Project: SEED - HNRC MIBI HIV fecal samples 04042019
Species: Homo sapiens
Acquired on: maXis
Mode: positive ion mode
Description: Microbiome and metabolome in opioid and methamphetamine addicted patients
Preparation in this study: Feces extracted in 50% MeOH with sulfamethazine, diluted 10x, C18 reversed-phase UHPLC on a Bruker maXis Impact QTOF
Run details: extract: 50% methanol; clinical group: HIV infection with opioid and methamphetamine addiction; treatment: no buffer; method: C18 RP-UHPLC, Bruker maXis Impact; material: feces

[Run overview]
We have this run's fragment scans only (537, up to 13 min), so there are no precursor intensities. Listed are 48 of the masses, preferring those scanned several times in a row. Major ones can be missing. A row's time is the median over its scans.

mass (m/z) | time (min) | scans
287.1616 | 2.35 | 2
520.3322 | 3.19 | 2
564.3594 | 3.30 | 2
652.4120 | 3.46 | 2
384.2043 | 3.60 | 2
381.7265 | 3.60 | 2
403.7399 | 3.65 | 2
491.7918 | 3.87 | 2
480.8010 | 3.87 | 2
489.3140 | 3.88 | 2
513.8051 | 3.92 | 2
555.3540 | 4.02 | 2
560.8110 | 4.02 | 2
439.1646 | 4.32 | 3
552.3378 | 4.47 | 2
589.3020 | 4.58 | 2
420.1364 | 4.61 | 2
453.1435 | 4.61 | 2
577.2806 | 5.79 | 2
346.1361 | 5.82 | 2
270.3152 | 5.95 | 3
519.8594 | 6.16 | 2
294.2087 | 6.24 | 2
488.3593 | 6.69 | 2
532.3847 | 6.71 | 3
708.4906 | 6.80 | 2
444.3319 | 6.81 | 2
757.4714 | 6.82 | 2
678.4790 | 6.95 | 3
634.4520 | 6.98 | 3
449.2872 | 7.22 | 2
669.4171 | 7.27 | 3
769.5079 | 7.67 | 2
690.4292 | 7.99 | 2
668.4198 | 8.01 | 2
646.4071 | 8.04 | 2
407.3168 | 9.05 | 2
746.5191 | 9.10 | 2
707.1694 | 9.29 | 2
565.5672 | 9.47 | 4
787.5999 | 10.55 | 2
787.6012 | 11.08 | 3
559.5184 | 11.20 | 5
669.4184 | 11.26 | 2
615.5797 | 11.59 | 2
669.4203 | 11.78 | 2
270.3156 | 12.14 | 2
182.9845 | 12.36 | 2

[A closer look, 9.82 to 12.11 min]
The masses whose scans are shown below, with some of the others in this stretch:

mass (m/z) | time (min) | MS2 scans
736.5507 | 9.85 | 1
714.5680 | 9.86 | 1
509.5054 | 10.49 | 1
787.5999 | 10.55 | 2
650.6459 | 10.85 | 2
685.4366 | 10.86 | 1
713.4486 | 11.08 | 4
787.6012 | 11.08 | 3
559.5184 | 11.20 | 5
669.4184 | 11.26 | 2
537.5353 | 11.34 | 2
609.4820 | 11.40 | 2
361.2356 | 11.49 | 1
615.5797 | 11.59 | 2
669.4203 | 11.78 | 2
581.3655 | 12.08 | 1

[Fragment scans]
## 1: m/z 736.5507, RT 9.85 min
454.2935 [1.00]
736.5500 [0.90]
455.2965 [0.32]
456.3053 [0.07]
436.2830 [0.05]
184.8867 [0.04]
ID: Ion C44H75NNaO6+, likely [M+Na]+ of C44H75NO6; structure open. Confidence 0.96.
Peak assignments:
436.2830 C26H39NNaO3+
456.3053 C26H43NNaO4+
736.5500 C44H75NNaO6+ precursor
Candidates for C44H75NO6 [M+Na]+, with the chance of each:
CCCCCCCCC=CCCCCCCCC(=O)OC1CCC2(C)C(CCC3C2CC(O)C2(C)C(C(C)CCC(=O)NCC(=O)O)CCC32)C1 (in silico): 0.08
CCCCCCCCC=CCCCCCCCC(=O)OC1CC2C(CCC3CC(O)CCC32C)C2CCC(C(C)CCC(=O)NCC(=O)O)C12C (in silico): 0.05
CCCCCCCCC=CCCCCCCCC(=O)OC1CC2CC(O)CCC2(C)C2CCC3(C)C(C(C)CCC(=O)NCC(=O)O)CCC3C12 (in silico): 0.03
something else: 0.84

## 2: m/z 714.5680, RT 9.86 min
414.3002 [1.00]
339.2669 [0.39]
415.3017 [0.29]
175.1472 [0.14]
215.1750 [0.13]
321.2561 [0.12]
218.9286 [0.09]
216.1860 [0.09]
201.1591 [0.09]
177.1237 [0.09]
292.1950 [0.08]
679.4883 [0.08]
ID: Elutes with scan 1, and together they fit one molecule, C44H75NO6, as [M+Na]+ there and [M+H]+ here. The ion is then C44H76NO6+.
Peak assignments:
175.1472 C13H19+
321.2561 C24H33+
339.2669 C24H35O+
414.3002 C26H40NO3+
Candidates for C44H75NO6 [M+H]+, with the chance of each:
CCCCCCCCC=CCCCCCCCC(=O)OC1CCC2(C)C(CCC3C2CC(O)C2(C)C(C(C)CCC(=O)NCC(=O)O)CCC32)C1 (in silico): 0.10
CCCCCCCCC=CCCCCCCCC(=O)OC1CC2C(CCC3CC(O)CCC32C)C2CCC(C(C)CCC(=O)NCC(=O)O)C12C (in silico): 0.03
something else: 0.87

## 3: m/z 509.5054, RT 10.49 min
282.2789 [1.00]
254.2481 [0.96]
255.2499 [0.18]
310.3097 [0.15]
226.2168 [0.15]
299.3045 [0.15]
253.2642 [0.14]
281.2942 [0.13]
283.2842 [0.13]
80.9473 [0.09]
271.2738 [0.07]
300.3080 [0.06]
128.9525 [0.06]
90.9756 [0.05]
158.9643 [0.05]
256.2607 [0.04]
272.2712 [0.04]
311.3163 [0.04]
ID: Ion C32H65N2O2+, likely [M+H]+ of C32H64N2O2; structure open. Confidence 0.95.
Peak assignments:
226.2168 C14H28NO+
253.2642 C16H33N2+
254.2481 C16H32NO+
256.2607 C16H34NO+
271.2738 C16H35N2O+
281.2942 C18H37N2+
282.2789 C18H36NO+
299.3045 C18H39N2O+
310.3097 C20H40NO+ (loss of C12H25NO)
Candidates for C32H64N2O2 [M+H]+, with the chance of each:
N-[2-(tetradecanoylamino)ethyl]hexadecanamide, CCCCCCCCCCCCCCCC(=O)NCCNC(=O)CCCCCCCCCCCCC: 0.50
something else: 0.50

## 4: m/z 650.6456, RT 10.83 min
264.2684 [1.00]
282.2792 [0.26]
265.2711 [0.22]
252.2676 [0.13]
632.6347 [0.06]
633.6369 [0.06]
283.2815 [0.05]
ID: Lipid: Cer 18:1;O2/24:0 (C42H83NO3, [M+H]+).
Peak assignments:
252.2676 C17H34N+
264.2684 C18H34N+
282.2792 C18H36NO+
632.6347 C42H82NO2+ (loss of H2O)

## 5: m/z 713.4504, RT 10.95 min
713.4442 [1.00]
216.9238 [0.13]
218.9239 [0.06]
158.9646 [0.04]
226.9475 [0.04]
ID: Best ion formula, uncertain: C37H62N4NaO8+. This scan alone may not settle the call.

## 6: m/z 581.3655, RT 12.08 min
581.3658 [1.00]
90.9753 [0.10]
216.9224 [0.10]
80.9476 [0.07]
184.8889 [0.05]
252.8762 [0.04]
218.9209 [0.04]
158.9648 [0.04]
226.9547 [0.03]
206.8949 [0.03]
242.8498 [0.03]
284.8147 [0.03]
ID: Ion formula C30H54NaO9+; adduct and structure open. Another ion of the same compound would help confirm this.

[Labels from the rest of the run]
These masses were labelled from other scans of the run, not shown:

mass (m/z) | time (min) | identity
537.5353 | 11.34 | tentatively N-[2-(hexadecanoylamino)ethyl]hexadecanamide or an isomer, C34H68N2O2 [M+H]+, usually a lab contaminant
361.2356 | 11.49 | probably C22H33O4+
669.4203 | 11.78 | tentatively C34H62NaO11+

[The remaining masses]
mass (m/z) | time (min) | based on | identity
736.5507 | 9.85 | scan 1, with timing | probably [M+Na]+ of the molecule that gives 714.5680 (C44H75NO6)
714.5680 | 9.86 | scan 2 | probably C44H75NO6 [M+H]+
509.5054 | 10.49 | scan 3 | probably C32H64N2O2 [M+H]+
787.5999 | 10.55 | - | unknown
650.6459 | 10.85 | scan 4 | Cer 18:1;O2/24:0, C42H83NO3 [M+H]+
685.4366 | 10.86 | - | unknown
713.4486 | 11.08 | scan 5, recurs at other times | tentatively C37H62N4NaO8+ (perhaps background, or a peak's tail)
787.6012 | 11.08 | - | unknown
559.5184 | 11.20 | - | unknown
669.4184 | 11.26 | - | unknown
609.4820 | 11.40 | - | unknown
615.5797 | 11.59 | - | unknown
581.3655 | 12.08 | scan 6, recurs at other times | probably C30H54NaO9+ (perhaps background, or a peak's tail)

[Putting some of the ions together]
- At 9.86 min, 2 masses probably come from one molecule, C44H75NO6: 714.5680 [M+H]+ and 736.5507 [M+Na]+.